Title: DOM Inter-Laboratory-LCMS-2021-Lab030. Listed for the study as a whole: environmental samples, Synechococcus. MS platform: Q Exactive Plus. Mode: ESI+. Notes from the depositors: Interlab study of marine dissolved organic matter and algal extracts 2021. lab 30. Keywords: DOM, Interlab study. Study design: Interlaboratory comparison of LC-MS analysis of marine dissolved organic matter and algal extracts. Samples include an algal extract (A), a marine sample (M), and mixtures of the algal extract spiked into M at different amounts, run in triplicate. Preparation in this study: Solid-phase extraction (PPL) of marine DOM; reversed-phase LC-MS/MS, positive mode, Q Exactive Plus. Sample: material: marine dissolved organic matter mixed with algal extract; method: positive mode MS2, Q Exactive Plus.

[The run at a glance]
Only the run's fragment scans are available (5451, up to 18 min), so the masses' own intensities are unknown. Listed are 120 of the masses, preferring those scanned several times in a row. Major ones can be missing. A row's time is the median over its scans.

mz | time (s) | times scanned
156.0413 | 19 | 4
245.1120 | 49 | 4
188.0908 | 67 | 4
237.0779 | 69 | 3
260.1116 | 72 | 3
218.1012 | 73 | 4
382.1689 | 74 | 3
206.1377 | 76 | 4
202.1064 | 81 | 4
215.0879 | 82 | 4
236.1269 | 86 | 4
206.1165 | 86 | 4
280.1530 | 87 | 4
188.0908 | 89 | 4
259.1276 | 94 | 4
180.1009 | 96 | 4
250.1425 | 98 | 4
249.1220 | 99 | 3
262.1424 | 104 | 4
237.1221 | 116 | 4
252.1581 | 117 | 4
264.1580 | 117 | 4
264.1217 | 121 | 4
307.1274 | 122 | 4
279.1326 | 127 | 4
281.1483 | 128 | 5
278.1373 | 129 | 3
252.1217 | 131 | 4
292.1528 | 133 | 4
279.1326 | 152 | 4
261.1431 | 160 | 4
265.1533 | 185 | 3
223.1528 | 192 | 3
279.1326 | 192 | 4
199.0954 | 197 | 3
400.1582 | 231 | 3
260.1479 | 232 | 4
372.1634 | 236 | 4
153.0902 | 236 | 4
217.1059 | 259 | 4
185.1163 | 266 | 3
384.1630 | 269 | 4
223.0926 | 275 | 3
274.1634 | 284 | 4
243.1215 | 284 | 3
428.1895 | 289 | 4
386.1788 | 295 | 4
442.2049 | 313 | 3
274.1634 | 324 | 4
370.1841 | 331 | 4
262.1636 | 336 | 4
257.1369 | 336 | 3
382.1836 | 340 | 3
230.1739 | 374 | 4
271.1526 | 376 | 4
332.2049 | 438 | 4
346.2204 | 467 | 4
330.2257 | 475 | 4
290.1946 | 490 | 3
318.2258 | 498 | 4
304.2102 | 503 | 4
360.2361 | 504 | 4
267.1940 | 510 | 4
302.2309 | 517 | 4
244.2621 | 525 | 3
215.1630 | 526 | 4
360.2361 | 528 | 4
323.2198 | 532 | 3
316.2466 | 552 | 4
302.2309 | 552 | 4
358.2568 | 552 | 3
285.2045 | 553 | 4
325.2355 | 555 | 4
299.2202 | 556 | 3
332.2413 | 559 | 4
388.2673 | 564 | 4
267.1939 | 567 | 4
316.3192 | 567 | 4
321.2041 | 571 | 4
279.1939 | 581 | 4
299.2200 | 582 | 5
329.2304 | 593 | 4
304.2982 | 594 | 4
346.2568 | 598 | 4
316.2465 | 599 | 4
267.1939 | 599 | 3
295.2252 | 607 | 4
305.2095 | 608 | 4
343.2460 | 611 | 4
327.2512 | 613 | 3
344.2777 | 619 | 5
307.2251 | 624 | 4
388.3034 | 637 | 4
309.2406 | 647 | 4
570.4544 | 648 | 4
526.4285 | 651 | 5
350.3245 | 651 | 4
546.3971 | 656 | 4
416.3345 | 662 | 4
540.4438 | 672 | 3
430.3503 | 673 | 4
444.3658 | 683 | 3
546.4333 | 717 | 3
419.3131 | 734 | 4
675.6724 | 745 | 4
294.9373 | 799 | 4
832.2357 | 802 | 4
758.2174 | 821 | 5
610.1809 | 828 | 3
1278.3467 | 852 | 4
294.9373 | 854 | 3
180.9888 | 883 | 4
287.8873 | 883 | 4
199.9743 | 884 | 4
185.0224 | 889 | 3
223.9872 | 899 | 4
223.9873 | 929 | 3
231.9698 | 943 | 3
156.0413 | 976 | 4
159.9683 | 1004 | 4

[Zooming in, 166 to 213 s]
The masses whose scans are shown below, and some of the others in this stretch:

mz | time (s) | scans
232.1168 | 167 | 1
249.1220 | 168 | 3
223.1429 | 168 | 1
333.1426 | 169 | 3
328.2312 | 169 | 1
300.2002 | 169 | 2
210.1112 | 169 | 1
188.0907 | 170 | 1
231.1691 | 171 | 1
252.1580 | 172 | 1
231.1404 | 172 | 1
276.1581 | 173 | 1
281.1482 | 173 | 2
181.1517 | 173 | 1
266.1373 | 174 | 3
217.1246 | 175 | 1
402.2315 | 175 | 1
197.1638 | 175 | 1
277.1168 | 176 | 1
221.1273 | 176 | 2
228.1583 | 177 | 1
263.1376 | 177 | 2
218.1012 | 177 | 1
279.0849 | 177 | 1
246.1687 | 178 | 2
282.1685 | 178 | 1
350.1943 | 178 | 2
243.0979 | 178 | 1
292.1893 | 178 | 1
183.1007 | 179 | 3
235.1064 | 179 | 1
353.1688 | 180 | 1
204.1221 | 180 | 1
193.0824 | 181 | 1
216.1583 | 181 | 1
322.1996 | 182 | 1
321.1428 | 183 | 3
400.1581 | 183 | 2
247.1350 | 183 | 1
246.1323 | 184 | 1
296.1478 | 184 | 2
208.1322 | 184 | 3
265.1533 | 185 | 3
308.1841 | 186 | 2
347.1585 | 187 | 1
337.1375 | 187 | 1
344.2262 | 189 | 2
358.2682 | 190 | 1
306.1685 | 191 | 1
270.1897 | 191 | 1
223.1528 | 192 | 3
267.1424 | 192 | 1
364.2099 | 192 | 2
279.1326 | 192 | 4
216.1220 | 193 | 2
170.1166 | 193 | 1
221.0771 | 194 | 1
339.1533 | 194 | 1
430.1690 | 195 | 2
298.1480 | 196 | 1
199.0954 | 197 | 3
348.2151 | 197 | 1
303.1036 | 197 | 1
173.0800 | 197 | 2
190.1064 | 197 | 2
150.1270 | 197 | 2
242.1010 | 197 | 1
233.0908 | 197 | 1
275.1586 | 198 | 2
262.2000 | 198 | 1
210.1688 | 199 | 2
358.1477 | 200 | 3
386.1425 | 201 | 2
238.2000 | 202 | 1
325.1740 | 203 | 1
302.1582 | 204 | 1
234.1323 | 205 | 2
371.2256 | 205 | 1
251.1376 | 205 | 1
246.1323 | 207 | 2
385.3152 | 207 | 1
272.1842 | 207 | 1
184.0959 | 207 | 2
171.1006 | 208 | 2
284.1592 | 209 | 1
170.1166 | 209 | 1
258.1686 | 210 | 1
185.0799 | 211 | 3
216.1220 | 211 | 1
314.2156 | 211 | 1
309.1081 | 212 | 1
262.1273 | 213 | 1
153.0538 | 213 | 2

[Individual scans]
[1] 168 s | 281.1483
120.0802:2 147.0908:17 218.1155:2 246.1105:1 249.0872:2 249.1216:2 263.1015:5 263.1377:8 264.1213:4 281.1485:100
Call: Ion formula C14H21N2O4+; adduct and structure open. Confidence 0.94.
Peak assignments: 120.0802 = C8H10N+ (loss of C6H11NO4); 147.0908 = C9H11N2+ (loss of C5H10O4); 218.1155 = C13H16NO2+ (loss of CH5NO2); 246.1105 = C14H16NO3+ (loss of H2O + NH3); 249.1216 = C13H17N2O3+ (loss of CH4O); 263.1377 = C14H19N2O3+ (loss of H2O); 264.1213 = C14H18NO4+ (loss of NH3); 281.1485 = C14H21N2O4+ precursor

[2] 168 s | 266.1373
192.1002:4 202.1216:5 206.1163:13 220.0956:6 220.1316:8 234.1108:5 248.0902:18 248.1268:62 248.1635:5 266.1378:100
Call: Likely calcium adduct ion: CaC11H25NO2Na+. Confidence 0.70.

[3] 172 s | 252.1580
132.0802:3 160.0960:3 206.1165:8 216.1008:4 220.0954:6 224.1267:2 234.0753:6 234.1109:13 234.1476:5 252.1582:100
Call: Tentative composition C14H22NO3+.

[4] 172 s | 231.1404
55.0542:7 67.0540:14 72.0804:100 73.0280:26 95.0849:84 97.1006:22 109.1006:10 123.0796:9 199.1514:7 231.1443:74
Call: Fragments with one fitting formula: 109.1006 C8H13+, 97.1006 C7H13+, 95.0849 C7H11+, 73.0280 C3H5O2+, 72.0804 C4H10N+, 67.0540 C5H7+, 55.0542 C4H7+. No formula scored well. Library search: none.

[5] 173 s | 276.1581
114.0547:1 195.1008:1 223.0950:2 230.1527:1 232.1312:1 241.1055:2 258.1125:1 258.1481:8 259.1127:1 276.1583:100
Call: Ion C16H22NO3+, likely [M+H]+ of C16H21NO3; structure open. Confidence 0.78.
Peak assignments: 114.0547 = C5H8NO2+ (loss of C11H14O); 195.1008 = C11H15O3+ (loss of C5H7N); 230.1527 = C15H20NO+ (loss of CH2O2); 232.1312 = C14H18NO2+ (loss of C2H4O); 258.1481 = C16H20NO2+ (loss of H2O); 276.1583 = C16H22NO3+ precursor
Ranked candidates for C16H21NO3 [M+H]+: Annotine, CC12CC34C5CCCN3CC=CC4(O)C1CC5OC2=O 0.37; none of these 0.63

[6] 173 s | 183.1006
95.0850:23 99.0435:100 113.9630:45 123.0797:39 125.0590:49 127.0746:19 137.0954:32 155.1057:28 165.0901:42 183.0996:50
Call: Ion formula C10H15O3+; adduct and structure open. May be an in-source fragment. Confidence 1.00.
Peak assignments: 95.0850 = C7H11+ (loss of C3H4O3); 99.0435 = C5H7O2+ (loss of C5H8O); 123.0797 = C8H11O+ (loss of C2H4O2); 125.0590 = C7H9O2+ (loss of C3H6O); 127.0746 = C7H11O2+ (loss of C3H4O); 137.0954 = C9H13O+ (loss of CH2O2); 155.1057 = C9H15O2+ (loss of CO); 165.0901 = C10H13O2+ (loss of H2O); 183.0996 = C10H15O3+ precursor

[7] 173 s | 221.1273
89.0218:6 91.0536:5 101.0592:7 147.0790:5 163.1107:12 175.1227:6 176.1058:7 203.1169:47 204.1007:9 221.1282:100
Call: Ion formula C12H17N2O2+; adduct and structure open. Confidence 0.99.
Peak assignments: 91.0536 = C7H7+ (loss of C5H10N2O2); 101.0592 = C5H9O2+ (loss of C7H8N2); 147.0790 = C10H11O+ (loss of C2H6N2O); 163.1107 = C11H15O+ (loss of CH2N2O); 175.1227 = C11H15N2+ (loss of CH2O2); 176.1058 = C11H14NO+ (loss of CH3NO); 203.1169 = C12H15N2O+ (loss of H2O); 204.1007 = C12H14NO2+ (loss of NH3); 221.1282 = C12H17N2O2+ precursor

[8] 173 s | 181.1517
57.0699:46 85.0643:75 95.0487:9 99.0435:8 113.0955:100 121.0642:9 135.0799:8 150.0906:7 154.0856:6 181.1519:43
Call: No formula scored well. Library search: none.

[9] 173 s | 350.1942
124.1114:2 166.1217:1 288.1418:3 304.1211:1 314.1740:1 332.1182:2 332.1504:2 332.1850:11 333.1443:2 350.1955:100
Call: Tentative composition C19H28NO5+.

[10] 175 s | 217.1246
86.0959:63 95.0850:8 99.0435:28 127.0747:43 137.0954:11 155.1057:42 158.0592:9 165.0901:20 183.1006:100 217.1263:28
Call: Fragments with one fitting formula: 155.1057 C9H15O2+, 127.0747 C7H11O2+, 99.0435 C5H7O2+, 95.0850 C7H11+. No formula scored well. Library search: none.

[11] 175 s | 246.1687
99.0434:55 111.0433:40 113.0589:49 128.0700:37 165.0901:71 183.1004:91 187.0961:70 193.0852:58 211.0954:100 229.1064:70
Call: Tentative composition C12H24NO4+. Confidence 0.68.
Peak assignments: 99.0434 = C5H7O2+ (loss of C7H17NO2); 111.0433 = C6H7O2+; 113.0589 = C6H9O2+ (loss of C6H15NO2); 128.0700 = C6H10NO2+ (loss of C6H14O2); 165.0901 = C10H13O2+; 183.1004 = C10H15O3+; 187.0961 = C9H15O4+ (loss of C3H9N)

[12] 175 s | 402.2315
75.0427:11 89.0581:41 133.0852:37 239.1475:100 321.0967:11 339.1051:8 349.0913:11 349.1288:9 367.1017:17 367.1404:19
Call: Tentative composition C16H36NO10+. The call may need more than this one scan. Confidence 0.53.
Peak assignments: 75.0427 = C3H7O2+; 133.0852 = C6H13O3+; 239.1475 = C10H23O6+ (loss of C6H13NO4)

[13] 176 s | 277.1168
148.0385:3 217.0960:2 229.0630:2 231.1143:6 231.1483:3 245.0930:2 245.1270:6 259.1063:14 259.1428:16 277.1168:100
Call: Ion formula C14H17N2O4+; adduct and structure open.

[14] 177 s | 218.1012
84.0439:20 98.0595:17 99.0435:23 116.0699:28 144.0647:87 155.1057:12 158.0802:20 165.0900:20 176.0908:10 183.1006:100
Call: Ion C9H16NO5+, likely [M+H]+ of C9H15NO5; structure open. Confidence 0.98. Likely class: Carboxylic acids and derivatives.
Peak assignments: 84.0439 = C4H6NO+ (loss of C5H10O4); 98.0595 = C5H8NO+ (loss of C4H8O4); 99.0435 = C5H7O2+ (loss of C4H9NO3); 116.0699 = C5H10NO2+ (loss of C4H6O3); 144.0647 = C6H10NO3+ (loss of C3H6O2); 158.0802 = C7H12NO3+ (loss of C2H4O2); 176.0908 = C7H14NO4+ (loss of C2H2O)
Ranked candidates for C9H15NO5 [M+H]+: dimethyl (2S)-2-acetamidopentanedioate, COC(=O)CCC(NC(C)=O)C(=O)OC 0.45; 2-(butanoylamino)pentanedioic acid, CCCC(=O)NC(CCC(=O)O)C(=O)O 0.16; none of these 0.39

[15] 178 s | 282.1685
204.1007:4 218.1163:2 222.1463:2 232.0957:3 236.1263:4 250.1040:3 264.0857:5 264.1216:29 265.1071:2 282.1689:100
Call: Ion C15H24NO4+, likely [M+H]+ of C15H23NO4; structure open.

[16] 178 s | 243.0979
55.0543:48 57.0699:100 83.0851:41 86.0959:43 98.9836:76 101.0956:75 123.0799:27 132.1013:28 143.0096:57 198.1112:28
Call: Fragments with one fitting formula: 132.1013 C6H14NO2+, 123.0799 C8H11O+, 101.0956 C6H13O+, 86.0959 C5H12N+, 83.0851 C6H11+, 57.0699 C4H9+, 55.0543 C4H7+. Commonly read as 86.0959 (leucine or isoleucine immonium), though other structures fit. No formula scored well. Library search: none.

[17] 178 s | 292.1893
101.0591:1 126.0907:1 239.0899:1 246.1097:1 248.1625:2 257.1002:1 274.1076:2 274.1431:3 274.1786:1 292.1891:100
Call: Mass differences fit H2O to 274.1786. Fragments with one fitting formula: 126.0907 C7H12NO+, 101.0591 C5H9O2+. No formula scored well. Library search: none.

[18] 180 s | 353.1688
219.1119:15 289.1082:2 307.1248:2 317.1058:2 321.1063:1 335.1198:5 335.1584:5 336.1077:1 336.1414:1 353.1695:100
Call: Mass differences fit H2O to 335.1584. No formula scored well. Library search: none.

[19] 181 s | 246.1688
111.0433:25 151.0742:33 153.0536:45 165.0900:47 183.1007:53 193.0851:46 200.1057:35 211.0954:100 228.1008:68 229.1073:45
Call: Ion formula C12H24NO4+; adduct and structure open. This scan alone may not settle the call.

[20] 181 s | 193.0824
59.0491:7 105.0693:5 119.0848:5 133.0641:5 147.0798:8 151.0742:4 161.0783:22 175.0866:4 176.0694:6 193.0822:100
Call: Ion C9H14NaO3+, likely [M+Na]+ of C9H14O3; structure open.

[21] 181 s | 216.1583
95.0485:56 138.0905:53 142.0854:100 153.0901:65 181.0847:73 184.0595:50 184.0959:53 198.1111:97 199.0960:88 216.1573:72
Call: Tentative composition C11H22NO3+. Confidence 0.64.
Peak assignments: 95.0485 = C6H7O+; 138.0905 = C8H12NO+; 142.0854 = C7H12NO2+ (loss of C4H10O); 153.0901 = C9H13O2+; 216.1573 = C11H22NO3+ precursor

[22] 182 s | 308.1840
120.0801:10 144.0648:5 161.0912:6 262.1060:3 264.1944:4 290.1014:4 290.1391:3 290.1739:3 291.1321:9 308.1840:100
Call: Tentative composition C17H26NO4+.

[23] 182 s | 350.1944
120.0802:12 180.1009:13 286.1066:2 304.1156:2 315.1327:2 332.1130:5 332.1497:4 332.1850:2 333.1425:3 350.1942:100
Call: Ion C19H28NO5+, likely [M+H]+ of C19H27NO5; structure open. Confidence 0.76. Likely class: Carboxylic acids and derivatives.
Peak assignments: 120.0802 = C8H10N+; 180.1009 = C10H14NO2+ (loss of C9H14O3); 350.1942 = C19H28NO5+ precursor
Ranked candidates for C19H27NO5 [M+H]+: O=C(O)CCCCCCCCC(=O)NC(Cc1ccccc1)C(=O)O (in silico) 0.07; COC(=O)C(Cc1ccccc1)NC(=O)CCCCCCCC(=O)O (in silico) 0.05; none of these 0.88

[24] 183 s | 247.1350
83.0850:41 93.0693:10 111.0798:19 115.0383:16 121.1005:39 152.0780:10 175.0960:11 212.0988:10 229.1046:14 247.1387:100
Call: Tentative composition C11H20NO5+. The selected precursor is its M+1 isotope peak. Confidence 0.58.

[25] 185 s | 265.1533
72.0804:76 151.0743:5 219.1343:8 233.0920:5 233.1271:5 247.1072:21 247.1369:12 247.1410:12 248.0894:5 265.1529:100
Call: Ion C14H21N2O3+, likely [M+H]+ of C14H20N2O3; structure open. Confidence 0.84.
Peak assignments: 72.0804 = C4H10N+ (loss of C10H11NO3); 151.0743 = C9H11O2+ (loss of C5H10N2O); 233.1271 = C13H17N2O2+ (loss of CH4O); 265.1529 = C14H21N2O3+ precursor

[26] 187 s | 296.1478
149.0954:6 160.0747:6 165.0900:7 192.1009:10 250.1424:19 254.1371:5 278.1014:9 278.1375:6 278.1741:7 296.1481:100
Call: Ion C15H22NO5+, likely [M+H]+ of C15H21NO5; structure open. Confidence 0.84.
Peak assignments: 149.0954 = C10H13O+ (loss of C5H9NO4); 160.0747 = C10H10NO+ (loss of C5H12O4); 165.0900 = C10H13O2+ (loss of C5H9NO3); 192.1009 = C11H14NO2+ (loss of C4H8O3); 250.1424 = C14H20NO3+ (loss of CH2O2); 254.1371 = C13H20NO4+ (loss of C2H2O); 278.1375 = C15H20NO4+ (loss of H2O); 296.1481 = C15H22NO5+ precursor

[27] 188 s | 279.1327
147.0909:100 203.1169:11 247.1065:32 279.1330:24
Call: [M+H]+ of C14H18N2O4; best candidate, uncertain: alpha-ribazole, Cc1cc2ncn(C3OC(CO)C(O)C3O)c2cc1C. Confidence 0.70. Likely class: Nucleoside and nucleotide analogues.
Peak assignments: 147.0909 = C9H11N2+ (loss of C5H8O4); 203.1169 = C12H15N2O+ (loss of C2H4O3); 247.1065 = C13H15N2O3+ (loss of CH4O); 279.1330 = C14H19N2O4+ precursor
Ranked candidates for C14H18N2O4 [M+H]+: alpha-ribazole, Cc1cc2ncn(C3OC(CO)C(O)C3O)c2cc1C 0.70; none of these 0.30

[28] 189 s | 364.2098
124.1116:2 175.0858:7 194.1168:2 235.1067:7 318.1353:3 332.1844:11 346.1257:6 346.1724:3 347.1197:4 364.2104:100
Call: Ion C20H30NO5+, likely [M+H]+ of C20H29NO5; structure open.

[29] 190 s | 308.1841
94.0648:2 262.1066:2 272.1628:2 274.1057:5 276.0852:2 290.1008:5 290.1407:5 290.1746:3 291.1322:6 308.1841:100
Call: Tentative composition C17H26NO4+. This scan alone may not settle the call.

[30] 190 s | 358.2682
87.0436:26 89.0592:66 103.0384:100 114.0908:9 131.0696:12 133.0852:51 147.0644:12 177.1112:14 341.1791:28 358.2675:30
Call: [M+H]+ of C18H35N3O4; best candidate, uncertain: 6-[6-(6-aminohexanoylamino)hexanoylamino]hexanoic acid, NCCCCCC(=O)NCCCCCC(=O)NCCCCCC(=O)O. Confidence 0.51.
Peak assignments: 87.0436 = C4H7O2+; 103.0384 = C4H7O3+; 114.0908 = C6H12NO+; 131.0696 = C6H11O3+; 147.0644 = C6H11O4+; 358.2675 = C18H36N3O4+ precursor
Ranked candidates for C18H35N3O4 [M+H]+: 6-[6-(6-aminohexanoylamino)hexanoylamino]hexanoic acid, NCCCCCC(=O)NCCCCCC(=O)NCCCCCC(=O)O 0.51; none of these 0.49

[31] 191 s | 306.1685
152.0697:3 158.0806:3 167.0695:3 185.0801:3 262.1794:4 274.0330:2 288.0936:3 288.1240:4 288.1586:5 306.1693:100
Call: Tentative composition C17H24NO4+. Confidence 0.86.
Peak assignments: 152.0697 = C8H10NO2+ (loss of C9H14O2); 158.0806 = C7H12NO3+ (loss of C10H12O); 167.0695 = C9H11O3+ (loss of C8H13NO); 185.0801 = C9H13O4+ (loss of C8H11N); 262.1794 = C16H24NO2+ (loss of CO2); 288.1586 = C17H22NO3+ (loss of H2O); 306.1693 = C17H24NO4+ precursor

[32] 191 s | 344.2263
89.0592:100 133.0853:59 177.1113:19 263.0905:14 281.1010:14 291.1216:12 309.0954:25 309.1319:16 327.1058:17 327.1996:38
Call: [M+NH4]+ of C14H30O8; probably heptaethylene glycol, OCCOCCOCCOCCOCCOCCOCCO or a near isomer. Confidence 0.89.
Peak assignments: 89.0592 = C4H9O2+; 133.0853 = C6H13O3+; 177.1113 = C8H17O4+; 327.1996 = C14H31O8+ (loss of NH3)
Ranked candidates for C14H30O8 [M+NH4]+: heptaethylene glycol, OCCOCCOCCOCCOCCOCCOCCO 0.14; none of these 0.86

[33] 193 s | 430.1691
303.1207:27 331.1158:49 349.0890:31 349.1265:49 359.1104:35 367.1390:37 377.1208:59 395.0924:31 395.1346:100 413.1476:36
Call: Ion C19H28NO10+, likely [M+NH4]+ of C19H24O10; structure open. Confidence 0.96.
Peak assignments: 303.1207 = C17H19O5+; 331.1158 = C18H19O6+; 349.0890 = C17H17O8+; 349.1265 = C18H21O7+; 359.1104 = C19H19O7+; 377.1208 = C19H21O8+ (loss of 2 H2O + NH3)

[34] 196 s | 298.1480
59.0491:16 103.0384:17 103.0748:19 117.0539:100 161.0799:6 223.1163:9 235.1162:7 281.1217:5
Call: [M+NH4]+ of C11H20O8; best candidate, uncertain: COC(=O)COCCOCCOCCOCC(=O)O. Confidence 0.57. Likely class: Carboxylic acids and derivatives.
Peak assignments: 59.0491 = C3H7O+; 103.0384 = C4H7O3+ (loss of C7H17NO5); 103.0748 = C5H11O2+ (loss of C6H13NO6); 117.0539 = C5H9O3+ (loss of C6H15NO5); 161.0799 = C7H13O4+ (loss of C4H11NO4); 223.1163 = C9H19O6+ (loss of C2H5NO2); 235.1162 = C10H19O6+ (loss of CH5NO2); 281.1217 = C11H21O8+ (loss of NH3)
Ranked candidates for C11H20O8 [M+NH4]+: COC(=O)COCCOCCOCCOCC(=O)O 0.57; none of these 0.43

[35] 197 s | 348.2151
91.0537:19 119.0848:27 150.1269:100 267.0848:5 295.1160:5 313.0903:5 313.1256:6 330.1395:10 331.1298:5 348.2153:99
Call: Tentative composition C20H30NO4+. Confidence 0.89.
Peak assignments: 91.0537 = C7H7+; 119.0848 = C9H11+; 150.1269 = C10H16N+ (loss of C10H14O4); 348.2153 = C20H30NO4+ precursor

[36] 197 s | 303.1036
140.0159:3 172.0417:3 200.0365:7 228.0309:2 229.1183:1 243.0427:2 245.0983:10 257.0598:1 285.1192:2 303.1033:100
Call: Comes out with scan 34, and together they fit one molecule, C11H20O8, as [M+NH4]+ there and [M+Na]+ here. That would make the ion C11H20NaO8+.

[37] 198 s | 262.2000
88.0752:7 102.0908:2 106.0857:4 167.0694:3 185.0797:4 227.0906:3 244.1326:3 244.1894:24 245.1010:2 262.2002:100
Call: Tentative composition C13H28NO4+. Confidence 0.82.
Peak assignments: 88.0752 = C4H10NO+ (loss of C9H18O3); 102.0908 = C5H12NO+ (loss of C8H16O3); 106.0857 = C4H12NO2+ (loss of C9H16O2); 244.1894 = C13H26NO3+ (loss of H2O); 262.2002 = C13H28NO4+ precursor

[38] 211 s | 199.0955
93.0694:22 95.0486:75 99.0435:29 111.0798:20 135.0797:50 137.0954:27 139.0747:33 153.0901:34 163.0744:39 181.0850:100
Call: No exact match. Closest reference: Loliolide, CC1(C)CC(O)CC2(C)OC(=O)C=C12 ([M+H]+ 197.1172), shifted by +1.9793 (+O -CH2). So [M+H]+ of C10H14O4. Treat the relationship as a lead only.
Peak assignments: 93.0694 = C7H9+ (loss of C3H6O4); 95.0486 = C6H7O+ (loss of C4H8O3); 99.0435 = C5H7O2+ (loss of C5H8O2); 111.0798 = C7H11O+ (loss of C3H4O3); 135.0797 = C9H11O+ (loss of CH2O2 + H2O); 137.0954 = C9H13O+ (loss of CH2O3); 139.0747 = C8H11O2+ (loss of C2H4O2); 153.0901 = C9H13O2+ (loss of CH2O2); 163.0744 = C10H11O2+ (loss of 2 H2O); 181.0850 = C10H13O3+ (loss of H2O)

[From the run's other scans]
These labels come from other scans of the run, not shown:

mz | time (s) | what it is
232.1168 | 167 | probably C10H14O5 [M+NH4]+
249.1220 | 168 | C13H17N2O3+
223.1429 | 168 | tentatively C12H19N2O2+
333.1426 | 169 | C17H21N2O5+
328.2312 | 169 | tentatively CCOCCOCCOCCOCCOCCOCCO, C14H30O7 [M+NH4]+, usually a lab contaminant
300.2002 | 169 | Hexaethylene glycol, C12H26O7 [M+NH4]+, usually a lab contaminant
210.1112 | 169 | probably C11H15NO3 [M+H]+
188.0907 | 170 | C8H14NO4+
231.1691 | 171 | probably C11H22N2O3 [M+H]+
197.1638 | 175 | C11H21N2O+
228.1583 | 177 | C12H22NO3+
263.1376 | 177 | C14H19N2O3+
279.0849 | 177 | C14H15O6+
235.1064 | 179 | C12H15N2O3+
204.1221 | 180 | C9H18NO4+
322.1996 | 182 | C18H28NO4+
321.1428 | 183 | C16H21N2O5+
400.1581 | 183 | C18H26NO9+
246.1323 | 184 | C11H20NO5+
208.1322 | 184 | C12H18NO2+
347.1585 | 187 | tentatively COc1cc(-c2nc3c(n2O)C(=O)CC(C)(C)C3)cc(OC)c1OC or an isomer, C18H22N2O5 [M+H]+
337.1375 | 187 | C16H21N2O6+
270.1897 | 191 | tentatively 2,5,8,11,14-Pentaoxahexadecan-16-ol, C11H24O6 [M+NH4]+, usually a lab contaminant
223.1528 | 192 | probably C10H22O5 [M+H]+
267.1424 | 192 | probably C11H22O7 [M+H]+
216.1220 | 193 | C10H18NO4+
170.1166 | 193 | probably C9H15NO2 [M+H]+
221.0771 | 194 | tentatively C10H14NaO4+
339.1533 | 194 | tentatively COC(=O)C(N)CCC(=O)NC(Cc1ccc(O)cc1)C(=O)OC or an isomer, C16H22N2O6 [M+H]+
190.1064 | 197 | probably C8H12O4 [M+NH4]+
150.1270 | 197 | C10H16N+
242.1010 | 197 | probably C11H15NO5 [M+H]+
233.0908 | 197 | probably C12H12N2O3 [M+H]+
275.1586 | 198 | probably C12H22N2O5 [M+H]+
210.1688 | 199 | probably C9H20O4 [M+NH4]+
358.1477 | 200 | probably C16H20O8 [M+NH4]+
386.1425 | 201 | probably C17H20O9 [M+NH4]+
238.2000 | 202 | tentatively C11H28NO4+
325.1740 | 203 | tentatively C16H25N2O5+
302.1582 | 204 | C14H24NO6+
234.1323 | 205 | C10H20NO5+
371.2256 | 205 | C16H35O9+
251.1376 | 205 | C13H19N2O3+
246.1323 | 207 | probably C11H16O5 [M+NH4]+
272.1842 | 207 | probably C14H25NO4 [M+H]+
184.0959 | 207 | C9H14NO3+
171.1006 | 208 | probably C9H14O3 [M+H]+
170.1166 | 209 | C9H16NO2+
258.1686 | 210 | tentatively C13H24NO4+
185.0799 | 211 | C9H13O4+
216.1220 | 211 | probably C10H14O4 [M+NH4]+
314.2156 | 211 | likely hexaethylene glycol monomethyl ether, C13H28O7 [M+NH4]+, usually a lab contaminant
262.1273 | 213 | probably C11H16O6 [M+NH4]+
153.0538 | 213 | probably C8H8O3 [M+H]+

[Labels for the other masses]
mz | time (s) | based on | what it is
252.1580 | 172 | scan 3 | tentatively C14H22NO3+
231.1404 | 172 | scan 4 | unassigned
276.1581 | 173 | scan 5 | probably C16H21NO3 [M+H]+
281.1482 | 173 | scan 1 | C14H21N2O4+
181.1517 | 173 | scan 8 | unassigned
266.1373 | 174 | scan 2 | probably a calcium adduct ion
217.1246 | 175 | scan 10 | unassigned
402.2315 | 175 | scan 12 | tentatively C16H36NO10+
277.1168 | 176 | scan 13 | probably C14H17N2O4+
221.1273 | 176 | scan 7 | C12H17N2O2+
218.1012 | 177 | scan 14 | probably C9H15NO5 [M+H]+
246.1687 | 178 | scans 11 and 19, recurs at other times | tentatively C12H24NO4+ (perhaps background, or a peak's tail)
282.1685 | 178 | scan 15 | probably C15H23NO4 [M+H]+
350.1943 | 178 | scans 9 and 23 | probably C19H27NO5 [M+H]+
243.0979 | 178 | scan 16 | unassigned
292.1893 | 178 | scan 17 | unassigned
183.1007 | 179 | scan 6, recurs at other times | C10H15O3+ (perhaps background, or a peak's tail)
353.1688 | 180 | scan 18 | unassigned
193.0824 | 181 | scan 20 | probably C9H14O3 [M+Na]+
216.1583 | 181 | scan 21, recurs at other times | tentatively C11H22NO3+ (perhaps background, or a peak's tail)
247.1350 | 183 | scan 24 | perhaps an isotope peak of C11H20NO5+
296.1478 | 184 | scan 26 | probably C15H21NO5 [M+H]+
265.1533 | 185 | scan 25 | probably C14H20N2O3 [M+H]+
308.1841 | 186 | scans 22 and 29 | tentatively C17H26NO4+
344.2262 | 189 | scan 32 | likely heptaethylene glycol or an isomer, C14H30O8 [M+NH4]+, usually a lab contaminant
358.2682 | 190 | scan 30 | tentatively 6-[6-(6-aminohexanoylamino)hexanoylamino]hexanoic acid, C18H35N3O4 [M+H]+, usually a lab contaminant
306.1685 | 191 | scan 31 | tentatively C17H24NO4+
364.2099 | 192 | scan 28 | probably C20H29NO5 [M+H]+
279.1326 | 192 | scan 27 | tentatively alpha-ribazole, C14H18N2O4 [M+H]+
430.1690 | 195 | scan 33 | probably C19H24O10 [M+NH4]+
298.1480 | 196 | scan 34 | tentatively COC(=O)COCCOCCOCCOCC(=O)O, C11H20O8 [M+NH4]+, usually a lab contaminant
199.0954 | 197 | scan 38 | probably C10H14O4 [M+H]+
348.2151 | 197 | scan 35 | tentatively C20H30NO4+
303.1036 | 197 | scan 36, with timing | probably [M+Na]+ of the molecule that gives 298.1480 (tentatively COC(=O)COCCOCCOCCOCC(=O)O), usually a lab contaminant
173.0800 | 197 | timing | probably [M+H]+ of the molecule that gives 190.1064 (C8H12O4)
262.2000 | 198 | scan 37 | tentatively C13H28NO4+
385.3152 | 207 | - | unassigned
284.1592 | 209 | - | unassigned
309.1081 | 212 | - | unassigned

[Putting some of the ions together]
- At 196 s, 2 masses probably come from one molecule, tentatively COC(=O)COCCOCCOCCOCC(=O)O (C11H20O8), usually a lab contaminant: 298.1480 [M+NH4]+ and 303.1036 [M+Na]+.
- At 197 s, 2 masses probably come from one molecule, C8H12O4: 190.1064 [M+NH4]+ and 173.0800 [M+H]+.